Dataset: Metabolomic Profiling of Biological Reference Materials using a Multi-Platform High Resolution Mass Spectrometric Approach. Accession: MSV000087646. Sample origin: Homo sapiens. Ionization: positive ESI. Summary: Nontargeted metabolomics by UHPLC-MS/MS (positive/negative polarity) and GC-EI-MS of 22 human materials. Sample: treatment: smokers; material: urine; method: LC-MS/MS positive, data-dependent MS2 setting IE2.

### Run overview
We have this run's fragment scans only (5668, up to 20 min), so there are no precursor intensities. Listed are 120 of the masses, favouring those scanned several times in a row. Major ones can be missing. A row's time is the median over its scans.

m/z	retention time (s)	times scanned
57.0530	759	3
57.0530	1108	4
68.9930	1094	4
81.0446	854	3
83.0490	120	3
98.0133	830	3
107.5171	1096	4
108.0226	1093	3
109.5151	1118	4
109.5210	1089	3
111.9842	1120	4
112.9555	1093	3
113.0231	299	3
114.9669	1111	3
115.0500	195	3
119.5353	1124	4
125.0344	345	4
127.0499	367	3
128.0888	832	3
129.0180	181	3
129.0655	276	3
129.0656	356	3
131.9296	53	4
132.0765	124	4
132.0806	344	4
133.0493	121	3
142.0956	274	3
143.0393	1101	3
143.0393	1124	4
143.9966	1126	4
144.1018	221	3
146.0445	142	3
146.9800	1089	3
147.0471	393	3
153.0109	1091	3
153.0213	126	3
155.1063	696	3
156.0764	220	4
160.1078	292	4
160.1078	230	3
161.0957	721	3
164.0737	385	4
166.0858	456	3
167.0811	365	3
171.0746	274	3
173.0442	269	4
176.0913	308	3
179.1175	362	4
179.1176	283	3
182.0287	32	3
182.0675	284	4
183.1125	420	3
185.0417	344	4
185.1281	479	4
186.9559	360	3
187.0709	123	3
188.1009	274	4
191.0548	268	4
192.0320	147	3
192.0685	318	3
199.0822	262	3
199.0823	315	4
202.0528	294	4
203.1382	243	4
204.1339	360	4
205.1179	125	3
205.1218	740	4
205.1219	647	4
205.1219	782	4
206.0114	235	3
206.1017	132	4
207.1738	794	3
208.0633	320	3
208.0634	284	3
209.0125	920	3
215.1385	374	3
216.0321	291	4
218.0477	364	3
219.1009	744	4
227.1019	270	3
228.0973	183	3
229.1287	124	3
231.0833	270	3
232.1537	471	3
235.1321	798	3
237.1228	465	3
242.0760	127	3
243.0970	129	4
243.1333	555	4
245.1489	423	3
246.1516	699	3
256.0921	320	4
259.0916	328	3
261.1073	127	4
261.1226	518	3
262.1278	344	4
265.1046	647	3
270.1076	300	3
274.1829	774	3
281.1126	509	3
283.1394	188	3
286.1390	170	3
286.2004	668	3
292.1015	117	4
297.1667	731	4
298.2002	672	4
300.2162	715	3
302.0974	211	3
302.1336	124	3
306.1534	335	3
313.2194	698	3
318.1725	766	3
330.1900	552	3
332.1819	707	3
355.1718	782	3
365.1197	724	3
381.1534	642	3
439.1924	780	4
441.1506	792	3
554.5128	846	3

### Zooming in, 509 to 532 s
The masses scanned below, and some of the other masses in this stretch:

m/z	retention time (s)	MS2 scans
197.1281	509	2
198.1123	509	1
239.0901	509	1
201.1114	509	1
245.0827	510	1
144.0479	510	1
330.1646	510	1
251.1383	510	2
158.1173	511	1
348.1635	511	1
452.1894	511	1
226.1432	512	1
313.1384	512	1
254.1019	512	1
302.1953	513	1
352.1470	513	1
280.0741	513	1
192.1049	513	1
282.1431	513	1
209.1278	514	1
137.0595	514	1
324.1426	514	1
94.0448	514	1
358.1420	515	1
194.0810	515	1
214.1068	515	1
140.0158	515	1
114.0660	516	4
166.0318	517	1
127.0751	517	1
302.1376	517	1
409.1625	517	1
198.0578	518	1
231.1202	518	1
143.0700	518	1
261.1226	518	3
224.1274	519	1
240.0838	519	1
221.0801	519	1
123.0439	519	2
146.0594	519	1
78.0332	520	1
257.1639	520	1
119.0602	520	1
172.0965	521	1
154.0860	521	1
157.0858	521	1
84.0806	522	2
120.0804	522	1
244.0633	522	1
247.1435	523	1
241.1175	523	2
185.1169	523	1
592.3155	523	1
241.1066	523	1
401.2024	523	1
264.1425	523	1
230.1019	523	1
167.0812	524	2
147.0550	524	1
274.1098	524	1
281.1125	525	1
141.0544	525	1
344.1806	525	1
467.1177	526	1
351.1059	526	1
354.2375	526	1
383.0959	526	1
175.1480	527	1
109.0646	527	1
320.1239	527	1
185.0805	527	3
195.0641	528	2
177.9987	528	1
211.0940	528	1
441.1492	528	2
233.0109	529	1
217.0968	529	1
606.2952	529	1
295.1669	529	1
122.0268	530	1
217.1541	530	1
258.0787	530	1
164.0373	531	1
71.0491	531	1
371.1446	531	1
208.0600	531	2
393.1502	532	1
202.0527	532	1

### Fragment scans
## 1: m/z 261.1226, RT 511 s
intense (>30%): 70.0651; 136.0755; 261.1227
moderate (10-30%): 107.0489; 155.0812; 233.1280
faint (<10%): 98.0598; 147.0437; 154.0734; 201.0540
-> cyclo(tyrosyl-prolyl), C14H16N2O3, [M+H]+, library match (level 2). SMILES C1(Cc2ccc(O)cc2)N=C(O)C2CCCN2C1=O.
Peak assignments:
70.0651 = C4H8N+ pyrrolinium (proline/pyrrolidine immonium)
98.0598 = C5H8NO+
107.0489 = C7H7O+ hydroxybenzyl
136.0755 = C8H10NO+ tyrosine immonium
147.0437 = C9H7O2+
155.0812 = C7H11N2O2+
233.1280 = C13H17N2O2+
261.1227 = C14H17N2O3+ (precursor)

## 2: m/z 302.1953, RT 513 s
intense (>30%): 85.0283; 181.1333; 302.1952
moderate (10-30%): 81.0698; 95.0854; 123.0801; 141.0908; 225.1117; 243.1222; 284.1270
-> Level 3: CAR 8:1;O | C15H27NO5 | [M+H]+. Only the carbons, unsaturation and extra oxygens of the chain are known.
Peak assignments:
81.0698 = C6H9+
85.0283 = C4H5O2+
95.0854 = C7H11+
123.0801 = C8H11O+
141.0908 = C8H13O2+
225.1117 = C12H17O4+
243.1222 = C12H19O5+
302.1952 = C15H28NO5+ (precursor)

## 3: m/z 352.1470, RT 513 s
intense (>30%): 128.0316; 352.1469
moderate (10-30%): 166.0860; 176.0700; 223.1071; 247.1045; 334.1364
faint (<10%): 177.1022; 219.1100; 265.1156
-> C14H23N3NaO6+; most likely C14H23N3O6 as [M+Na]+. No structure assigned.
Peak assignments:
128.0316 = C3H7NNaO3+
166.0860 = C9H12NO2+
176.0700 = C10H10NO2+
177.1022 = C10H13N2O+
219.1100 = C10H16N2NaO2+
223.1071 = C11H15N2O3+
247.1045 = C11H16N2NaO3+
265.1156 = C11H18N2NaO4+
334.1364 = C14H21N3NaO5+
352.1469 = C14H23N3NaO6+ (precursor)

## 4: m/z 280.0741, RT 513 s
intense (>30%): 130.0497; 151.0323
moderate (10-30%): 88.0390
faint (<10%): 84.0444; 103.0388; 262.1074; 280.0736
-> Likely 2-acetamido-3-(1H-benzimidazol-2-ylsulfanyl)propanoic acid, CC(=O)NC(CSc1nc2ccccc2[nH]1)C(=O)O (C12H13N3O3S, [M+H]+). Likely class: Carboxylic acids and derivatives.
Peak assignments:
84.0444 = C4H6NO+
88.0390 = C3H6NO2+
130.0497 = C5H8NO3+
151.0323 = C7H7N2S+
280.0736 = C12H14N3O3S+ (precursor)
Structure candidates for C12H13N3O3S [M+H]+, most likely first:
2-acetamido-3-(1H-benzimidazol-2-ylsulfanyl)propanoic acid, CC(=O)NC(CSc1nc2ccccc2[nH]1)C(=O)O 0.75
not listed 0.25

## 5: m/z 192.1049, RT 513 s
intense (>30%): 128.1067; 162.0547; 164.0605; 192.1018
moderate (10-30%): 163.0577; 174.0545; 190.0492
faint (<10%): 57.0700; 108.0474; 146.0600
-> C8H18NO2S+; most likely C8H17NO2S as [M+H]+. No structure assigned.

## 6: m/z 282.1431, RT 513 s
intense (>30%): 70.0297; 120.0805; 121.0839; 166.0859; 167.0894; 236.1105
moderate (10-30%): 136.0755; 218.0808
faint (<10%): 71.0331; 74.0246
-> By mass alone: 136.0755 C8H10NO+, 120.0805 C8H10N+. Commonly read as 136.0755 (tyrosine immonium), 120.0805 (phenylalanine immonium), though other structures fit.

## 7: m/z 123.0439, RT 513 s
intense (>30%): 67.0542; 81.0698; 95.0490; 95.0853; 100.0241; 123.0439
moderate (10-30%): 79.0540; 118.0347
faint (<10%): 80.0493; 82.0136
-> C7H7O2+; most likely C7H6O2 as [M+H]+. No structure assigned.

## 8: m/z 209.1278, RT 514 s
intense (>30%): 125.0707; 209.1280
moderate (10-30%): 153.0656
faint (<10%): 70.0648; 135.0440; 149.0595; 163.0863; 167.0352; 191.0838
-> Composition C11H17N2O2+; not identified further.
Peak assignments:
70.0648 = C4H8N+
125.0707 = C6H9N2O+
149.0595 = C9H9O2+
153.0656 = C7H9N2O2+
163.0863 = C9H11N2O+
209.1280 = C11H17N2O2+ (precursor)

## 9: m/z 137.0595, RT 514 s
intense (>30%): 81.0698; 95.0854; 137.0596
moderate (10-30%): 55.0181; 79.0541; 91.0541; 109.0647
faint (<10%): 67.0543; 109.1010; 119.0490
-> Composition C8H9O2+; not identified further.
Peak assignments:
55.0181 = C3H3O+
67.0543 = C5H7+
79.0541 = C6H7+
81.0698 = C6H9+
91.0541 = C7H7+
109.0647 = C7H9O+
119.0490 = C8H7O+
137.0596 = C8H9O2+ (precursor)

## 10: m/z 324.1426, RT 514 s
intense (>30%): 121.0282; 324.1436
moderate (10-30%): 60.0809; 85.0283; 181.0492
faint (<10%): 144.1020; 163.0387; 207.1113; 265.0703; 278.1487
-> Best ion formula, uncertain: C16H22NO6+.
Peak assignments:
60.0809 = C3H10N+
85.0283 = C4H5O2+
121.0282 = C7H5O2+
144.1020 = C7H14NO2+
163.0387 = C9H7O3+
181.0492 = C9H9O4+
265.0703 = C13H13O6+
324.1436 = C16H22NO6+ (precursor)

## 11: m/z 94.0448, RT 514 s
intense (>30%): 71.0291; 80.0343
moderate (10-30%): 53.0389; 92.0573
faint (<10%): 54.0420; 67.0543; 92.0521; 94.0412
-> No confident match or formula.

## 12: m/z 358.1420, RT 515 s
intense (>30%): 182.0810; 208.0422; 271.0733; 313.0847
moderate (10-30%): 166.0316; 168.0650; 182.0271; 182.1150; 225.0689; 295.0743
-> Ranked ion formulas (unconfirmed): C15H24N3O5S+, score 0.39. Neutral losses: C2H7N to 313.0847. By mass alone: 168.0650 C8H10NO3+.

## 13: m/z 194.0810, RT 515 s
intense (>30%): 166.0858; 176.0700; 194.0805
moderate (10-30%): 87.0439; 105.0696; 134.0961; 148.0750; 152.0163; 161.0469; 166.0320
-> Composition C10H12NO3+; not identified further.
Peak assignments:
87.0439 = C4H7O2+
105.0696 = C8H9+
148.0750 = C9H10NO+
161.0469 = C9H7NO2+•
166.0858 = C9H12NO2+
176.0700 = C10H10NO2+
194.0805 = C10H12NO3+ (precursor)

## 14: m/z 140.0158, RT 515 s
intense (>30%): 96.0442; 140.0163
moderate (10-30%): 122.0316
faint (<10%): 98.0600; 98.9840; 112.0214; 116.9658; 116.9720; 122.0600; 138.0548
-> Best ion formula, uncertain: C6H6NOS+.
Peak assignments:
96.0442 = C5H6NO+
112.0214 = C5H6NS+
140.0163 = C6H6NOS+ (precursor)

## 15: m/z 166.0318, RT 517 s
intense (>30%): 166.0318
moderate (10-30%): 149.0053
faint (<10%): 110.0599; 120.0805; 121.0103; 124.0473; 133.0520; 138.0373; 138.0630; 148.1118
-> C8H8NOS+; most likely C8H7NOS as [M+H]+. No structure assigned.

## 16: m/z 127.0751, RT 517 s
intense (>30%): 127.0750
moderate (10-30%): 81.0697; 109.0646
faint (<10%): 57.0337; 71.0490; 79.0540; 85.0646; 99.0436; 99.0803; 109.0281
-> Composition C7H11O2+; not identified further.
Peak assignments:
71.0490 = C4H7O+
79.0540 = C6H7+
81.0697 = C6H9+
85.0646 = C5H9O+
99.0803 = C6H11O+
109.0646 = C7H9O+
127.0750 = C7H11O2+ (precursor)

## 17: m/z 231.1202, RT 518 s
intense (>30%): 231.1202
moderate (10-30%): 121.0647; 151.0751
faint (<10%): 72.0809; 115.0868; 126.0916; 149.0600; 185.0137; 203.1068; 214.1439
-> Composition C9H20NaO5+; not identified further. Another ion of the same compound would help confirm this.

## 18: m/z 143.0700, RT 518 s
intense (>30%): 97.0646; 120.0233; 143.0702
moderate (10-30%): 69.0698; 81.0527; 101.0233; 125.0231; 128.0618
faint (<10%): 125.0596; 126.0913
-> Composition C7H11O3+; not identified further.

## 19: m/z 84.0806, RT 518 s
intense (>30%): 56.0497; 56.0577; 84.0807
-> C5H10N+; most likely C5H9N as [M+H]+. No structure assigned. A better scan would help confirm this.
Peak assignments:
56.0497 = C3H6N+
84.0807 = C5H10N+ (precursor)
Structure candidates for C5H9N [M+H]+, most likely first:
Pentanenitrile, CCCCC#N 0.34
2-methyl-1-azabicyclo[1.1.1]pentane, CC1C2CN1C2 0.14
2-ethyl-3-methyl-2H-azirine, CCC1N=C1C 0.07
not listed 0.45

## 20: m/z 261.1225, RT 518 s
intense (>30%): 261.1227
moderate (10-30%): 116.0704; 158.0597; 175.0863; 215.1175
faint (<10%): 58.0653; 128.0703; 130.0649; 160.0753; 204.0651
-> C14H17N2O3+; most likely C14H16N2O3 as [M+H]+. No structure assigned.
Peak assignments:
58.0653 = C3H8N+
116.0704 = C5H10NO2+
128.0703 = C6H10NO2+
130.0649 = C9H8N+
158.0597 = C10H8NO+
160.0753 = C10H10NO+
175.0863 = C10H11N2O+
204.0651 = C11H10NO3+
215.1175 = C13H15N2O+
261.1227 = C14H17N2O3+ (precursor)
Structure candidates for C14H16N2O3 [M+H]+, most likely first:
CC1(C)NC(C(=O)O)CC12C(O)=Nc1ccccc12 (in silico) 0.13
CCC1NC(C(=O)O)CC12C(=O)Nc1ccccc12 (in silico) 0.05
not listed 0.82

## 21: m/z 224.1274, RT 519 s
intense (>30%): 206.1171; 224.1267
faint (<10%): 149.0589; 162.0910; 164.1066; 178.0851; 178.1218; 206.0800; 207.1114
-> Composition C12H18NO3+; not identified further.
Peak assignments:
149.0589 = C9H9O2+
162.0910 = C10H12NO+
164.1066 = C10H14NO+
178.1218 = C11H16NO+
206.1171 = C12H16NO2+
224.1267 = C12H18NO3+ (precursor)

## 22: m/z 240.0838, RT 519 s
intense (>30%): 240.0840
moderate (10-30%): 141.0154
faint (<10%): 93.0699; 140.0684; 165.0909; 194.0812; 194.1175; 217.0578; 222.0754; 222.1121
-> C9H15NNaO5+; most likely C9H15NO5 as [M+Na]+. No structure assigned.

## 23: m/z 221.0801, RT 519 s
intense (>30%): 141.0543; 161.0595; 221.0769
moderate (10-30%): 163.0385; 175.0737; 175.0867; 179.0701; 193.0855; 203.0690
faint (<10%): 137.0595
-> Neutral losses: CO to 193.0855, C2H2O to 179.0701, CH2O2 to 175.0737, C2H4O2 to 161.0595. By mass alone: 141.0543 C7H9O3+.

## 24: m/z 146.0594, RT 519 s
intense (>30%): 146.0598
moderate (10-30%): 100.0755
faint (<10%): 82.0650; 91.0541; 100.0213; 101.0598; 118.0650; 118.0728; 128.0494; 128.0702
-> Composition C9H8NO+; not identified further. May be an in-source fragment.

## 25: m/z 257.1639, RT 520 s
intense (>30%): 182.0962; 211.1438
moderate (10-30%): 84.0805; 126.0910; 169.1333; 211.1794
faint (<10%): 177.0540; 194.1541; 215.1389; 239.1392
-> Tentatively N-methyl-2-(1-phenyl-1-pyridin-2-ylethoxy)ethanamine, CNCCOC(C)(c1ccccc1)c1ccccn1 or a related isomer (C16H20N2O, [M+H]+).
Peak assignments:
84.0805 = C5H10N+
126.0910 = C7H12NO+
169.1333 = C9H17N2O+
182.0962 = C13H12N+
Structure candidates for C16H20N2O [M+H]+, most likely first:
N-methyl-2-(1-phenyl-1-pyridin-2-ylethoxy)ethanamine, CNCCOC(C)(c1ccccc1)c1ccccn1 0.39
CC(OCCCN)(c1ccccc1)c1ccccn1 (in silico) 0.03
not listed 0.58

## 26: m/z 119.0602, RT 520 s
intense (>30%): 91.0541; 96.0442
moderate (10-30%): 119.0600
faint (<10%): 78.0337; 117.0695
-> Composition C7H7N2+; not identified further.

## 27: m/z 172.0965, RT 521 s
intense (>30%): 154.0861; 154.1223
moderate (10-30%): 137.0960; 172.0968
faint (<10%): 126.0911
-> C8H14NO3+; most likely C8H13NO3 as [M+H]+. No structure assigned.
Peak assignments:
126.0911 = C7H12NO+
154.0861 = C8H12NO2+
172.0968 = C8H14NO3+ (precursor)
Structure candidates for C8H13NO3 [M+H]+, most likely first:
Crotanecine, OCC1=CCN2CC(O)C(O)C12 0.16
O=C(O)C1CC2CC(O)CN2C1 (in silico) 0.04
4-oxo-4-pyrrolidin-1-ylbutanoic acid, O=C(O)CCC(=O)N1CCCC1 0.03
not listed 0.77

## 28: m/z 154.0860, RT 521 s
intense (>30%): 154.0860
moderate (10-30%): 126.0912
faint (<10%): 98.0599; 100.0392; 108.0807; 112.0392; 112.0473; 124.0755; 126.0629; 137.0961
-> Composition C8H12NO2+; not identified further.
Peak assignments:
98.0599 = C5H8NO+
100.0392 = C4H6NO2+
108.0807 = C7H10N+
112.0392 = C5H6NO2+
124.0755 = C7H10NO+
126.0912 = C7H12NO+
154.0860 = C8H12NO2+ (precursor)

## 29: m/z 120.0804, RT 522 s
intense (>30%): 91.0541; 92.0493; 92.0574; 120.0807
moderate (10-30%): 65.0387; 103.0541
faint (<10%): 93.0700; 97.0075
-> Composition C8H10N+; not identified further.
Peak assignments:
65.0387 = C5H5+
91.0541 = C7H7+
92.0493 = C6H6N+
103.0541 = C8H7+
120.0807 = C8H10N+ (precursor)

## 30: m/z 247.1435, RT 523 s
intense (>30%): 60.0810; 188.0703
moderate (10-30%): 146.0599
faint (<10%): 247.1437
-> Composition C14H19N2O2+; not identified further.
Peak assignments:
60.0810 = C3H10N+
146.0599 = C9H8NO+
188.0703 = C11H10NO2+
247.1437 = C14H19N2O2+ (precursor)

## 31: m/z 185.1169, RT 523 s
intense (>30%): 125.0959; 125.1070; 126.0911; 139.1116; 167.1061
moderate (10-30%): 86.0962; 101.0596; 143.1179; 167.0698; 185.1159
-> Neutral losses: H2O to 167.1061, CH2O2 to 139.1116, C2H4O2 to 125.0959. By mass alone: 143.1179 C7H15N2O+, 139.1116 C9H15O+, 126.0911 C7H12NO+, 125.1070 C7H13N2+, 125.0959 C8H13O+, 101.0596 C5H9O2+.

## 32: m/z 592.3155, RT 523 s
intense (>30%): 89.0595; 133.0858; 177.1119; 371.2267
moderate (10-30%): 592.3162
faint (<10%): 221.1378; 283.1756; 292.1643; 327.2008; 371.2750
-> Best ion formula, uncertain: C24H50NO15+.
Peak assignments:
89.0595 = C4H9O2+
133.0858 = C6H13O3+
177.1119 = C8H17O4+
221.1378 = C10H21O5+
283.1756 = C12H27O7+
327.2008 = C14H31O8+
371.2267 = C16H35O9+
592.3162 = C24H50NO15+ (precursor)

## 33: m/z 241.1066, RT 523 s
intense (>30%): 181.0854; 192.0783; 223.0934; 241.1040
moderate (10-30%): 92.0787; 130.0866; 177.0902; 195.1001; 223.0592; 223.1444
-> Neutral losses: C2H4O2 to 181.0854, CH2O2 + H2O to 177.0902. By mass alone: 130.0866 C6H12NO2+.

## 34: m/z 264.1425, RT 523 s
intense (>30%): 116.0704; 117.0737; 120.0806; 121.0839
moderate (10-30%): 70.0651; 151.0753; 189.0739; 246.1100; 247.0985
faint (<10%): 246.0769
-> By mass alone: 120.0806 C8H10N+, 116.0704 C5H10NO2+, 70.0651 C4H8N+. Commonly read as 120.0806 (phenylalanine immonium), though other structures fit.

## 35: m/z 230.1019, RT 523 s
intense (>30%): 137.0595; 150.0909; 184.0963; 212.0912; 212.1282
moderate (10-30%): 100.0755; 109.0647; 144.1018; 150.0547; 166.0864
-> Tentatively the lipid FA 8:2;O2 amide of glycine (C10H15NO5, [M+H]+).
Peak assignments:
100.0755 = C5H10NO+
109.0647 = C7H9O+
137.0595 = C8H9O2+
144.1018 = C7H14NO2+
150.0547 = C8H8NO2+
150.0909 = C9H12NO+
166.0864 = C9H12NO2+
184.0963 = C9H14NO3+
212.0912 = C10H14NO4+

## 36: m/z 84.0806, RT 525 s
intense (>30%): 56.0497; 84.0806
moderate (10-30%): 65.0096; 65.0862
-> C5H10N+; most likely C5H9N as [M+H]+. No structure assigned.
Peak assignments:
56.0497 = C3H6N+
84.0806 = C5H10N+ (precursor)
Structure candidates for C5H9N [M+H]+, most likely first:
Pentanenitrile, CCCCC#N 0.34
2-Methylbutyronitrile, CCC(C)C#N 0.06
not listed 0.60

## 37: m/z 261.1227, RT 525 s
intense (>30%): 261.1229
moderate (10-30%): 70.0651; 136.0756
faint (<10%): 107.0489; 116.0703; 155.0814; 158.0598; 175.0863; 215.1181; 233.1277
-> [M+H]+ of C14H16N2O3. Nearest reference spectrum cyclo(tyrosyl-prolyl), O=C1C(Cc2ccc(O)cc2)N=C(O)C2CCCN12; the fit is partial, so an isomer is as likely.
Peak assignments:
70.0651 = C4H8N+
107.0489 = C7H7O+
136.0756 = C8H10NO+
155.0814 = C7H11N2O2+
233.1277 = C13H17N2O2+
261.1229 = C14H17N2O3+ (precursor)

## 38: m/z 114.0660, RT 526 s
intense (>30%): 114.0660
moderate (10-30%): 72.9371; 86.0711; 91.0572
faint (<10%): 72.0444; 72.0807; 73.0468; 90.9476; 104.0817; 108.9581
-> Composition C4H8N3O+; not identified further. A better scan would help confirm this.

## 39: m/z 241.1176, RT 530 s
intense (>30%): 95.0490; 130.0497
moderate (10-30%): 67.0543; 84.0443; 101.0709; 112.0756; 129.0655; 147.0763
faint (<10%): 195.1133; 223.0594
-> Level 3: C11H16N2O4 | [M+H]+ | CC=CC=CC(=O)NC(CCC(N)=O)C(=O)O or isomer.
Peak assignments:
67.0543 = C5H7+
84.0443 = C4H6NO+
95.0490 = C6H7O+
101.0709 = C4H9N2O+
112.0756 = C6H10NO+
129.0655 = C5H9N2O2+
130.0497 = C5H8NO3+
147.0763 = C5H11N2O3+
195.1133 = C10H15N2O2+

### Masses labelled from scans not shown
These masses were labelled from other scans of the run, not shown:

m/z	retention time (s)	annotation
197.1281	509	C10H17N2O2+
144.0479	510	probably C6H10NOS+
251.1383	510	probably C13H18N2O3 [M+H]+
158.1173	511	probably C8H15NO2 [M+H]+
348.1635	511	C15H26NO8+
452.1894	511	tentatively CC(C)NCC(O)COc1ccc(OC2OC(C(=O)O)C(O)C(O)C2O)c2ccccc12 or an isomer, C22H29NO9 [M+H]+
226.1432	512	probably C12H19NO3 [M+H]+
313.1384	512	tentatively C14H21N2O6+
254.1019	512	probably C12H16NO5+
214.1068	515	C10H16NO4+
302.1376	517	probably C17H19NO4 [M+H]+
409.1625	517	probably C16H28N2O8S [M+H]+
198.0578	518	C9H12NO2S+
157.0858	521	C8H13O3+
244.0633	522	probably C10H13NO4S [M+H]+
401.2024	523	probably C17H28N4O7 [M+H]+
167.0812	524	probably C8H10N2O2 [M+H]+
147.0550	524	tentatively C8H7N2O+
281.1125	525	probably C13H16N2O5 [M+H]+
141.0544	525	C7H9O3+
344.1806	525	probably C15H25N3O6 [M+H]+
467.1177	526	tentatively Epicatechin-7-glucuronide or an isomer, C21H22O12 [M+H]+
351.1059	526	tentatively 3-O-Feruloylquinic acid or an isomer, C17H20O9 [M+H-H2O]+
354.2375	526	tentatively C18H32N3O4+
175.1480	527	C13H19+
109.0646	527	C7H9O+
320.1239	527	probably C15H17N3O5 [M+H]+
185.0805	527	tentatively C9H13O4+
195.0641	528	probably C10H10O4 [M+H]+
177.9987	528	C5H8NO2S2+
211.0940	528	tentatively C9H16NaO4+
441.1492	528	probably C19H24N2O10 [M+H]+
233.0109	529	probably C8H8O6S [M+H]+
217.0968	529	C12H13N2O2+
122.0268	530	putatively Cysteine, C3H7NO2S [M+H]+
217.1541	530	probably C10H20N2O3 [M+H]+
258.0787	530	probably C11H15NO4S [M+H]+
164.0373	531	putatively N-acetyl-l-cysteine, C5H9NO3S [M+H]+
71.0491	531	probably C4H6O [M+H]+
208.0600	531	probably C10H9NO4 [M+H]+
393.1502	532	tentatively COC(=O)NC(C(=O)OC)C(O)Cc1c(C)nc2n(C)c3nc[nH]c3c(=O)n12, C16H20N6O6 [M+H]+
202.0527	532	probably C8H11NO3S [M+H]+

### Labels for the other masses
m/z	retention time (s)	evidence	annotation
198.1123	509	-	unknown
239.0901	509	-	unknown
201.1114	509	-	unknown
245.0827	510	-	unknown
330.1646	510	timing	probably [M+H]+ of the molecule that gives 352.1470 (C14H23N3O6)
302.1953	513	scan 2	CAR 8:1;O, C15H27NO5 [M+H]+
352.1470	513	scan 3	probably C14H23N3O6 [M+Na]+
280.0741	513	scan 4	likely 2-acetamido-3-(1H-benzimidazol-2-ylsulfanyl)propanoic acid, C12H13N3O3S [M+H]+
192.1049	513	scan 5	probably C8H17NO2S [M+H]+
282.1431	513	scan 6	unknown
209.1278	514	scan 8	C11H17N2O2+
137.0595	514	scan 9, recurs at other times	C8H9O2+ (perhaps background, or a peak's tail)
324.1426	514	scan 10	tentatively C16H22NO6+
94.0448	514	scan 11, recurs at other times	unknown (perhaps background, or a peak's tail)
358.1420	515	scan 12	unknown
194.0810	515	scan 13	C10H12NO3+
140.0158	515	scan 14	tentatively C6H6NOS+
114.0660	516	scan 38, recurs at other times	probably C4H8N3O+ (perhaps background, or a peak's tail)
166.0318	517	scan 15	probably C8H7NOS [M+H]+
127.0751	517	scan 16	C7H11O2+
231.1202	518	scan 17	probably C9H20NaO5+
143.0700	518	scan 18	probably C7H11O3+
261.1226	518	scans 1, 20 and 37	putatively cyclo(tyrosyl-prolyl), C14H16N2O3 [M+H]+
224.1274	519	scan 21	C12H18NO3+
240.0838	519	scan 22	probably C9H15NO5 [M+Na]+
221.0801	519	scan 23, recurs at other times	unknown (perhaps background, or a peak's tail)
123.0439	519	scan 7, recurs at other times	probably C7H6O2 [M+H]+ (perhaps background, or a peak's tail)
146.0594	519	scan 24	probably C9H8NO+
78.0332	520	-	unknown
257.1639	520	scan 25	tentatively N-methyl-2-(1-phenyl-1-pyridin-2-ylethoxy)ethanamine or an isomer, C16H20N2O [M+H]+
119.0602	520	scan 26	probably C7H7N2+
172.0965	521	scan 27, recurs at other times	probably C8H13NO3 [M+H]+ (perhaps background, or a peak's tail)
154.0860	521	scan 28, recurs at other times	C8H12NO2+ (perhaps background, or a peak's tail)
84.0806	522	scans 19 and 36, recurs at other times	probably C5H9N [M+H]+ (perhaps background, or a peak's tail)
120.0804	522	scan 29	C8H10N+
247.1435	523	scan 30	C14H19N2O2+
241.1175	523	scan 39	tentatively CC=CC=CC(=O)NC(CCC(N)=O)C(=O)O or an isomer, C11H16N2O4 [M+H]+
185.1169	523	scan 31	unknown
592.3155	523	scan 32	tentatively C24H50NO15+
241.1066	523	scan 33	unknown
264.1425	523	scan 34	unknown
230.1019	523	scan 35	tentatively FA 8:2;O2 amide of glycine, C10H15NO5 [M+H]+
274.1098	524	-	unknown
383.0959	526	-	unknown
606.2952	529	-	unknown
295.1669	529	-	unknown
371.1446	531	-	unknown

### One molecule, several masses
- At 513 s, 2 masses probably come from one molecule, C14H23N3O6: 352.1470 [M+Na]+ and 330.1646 [M+H]+.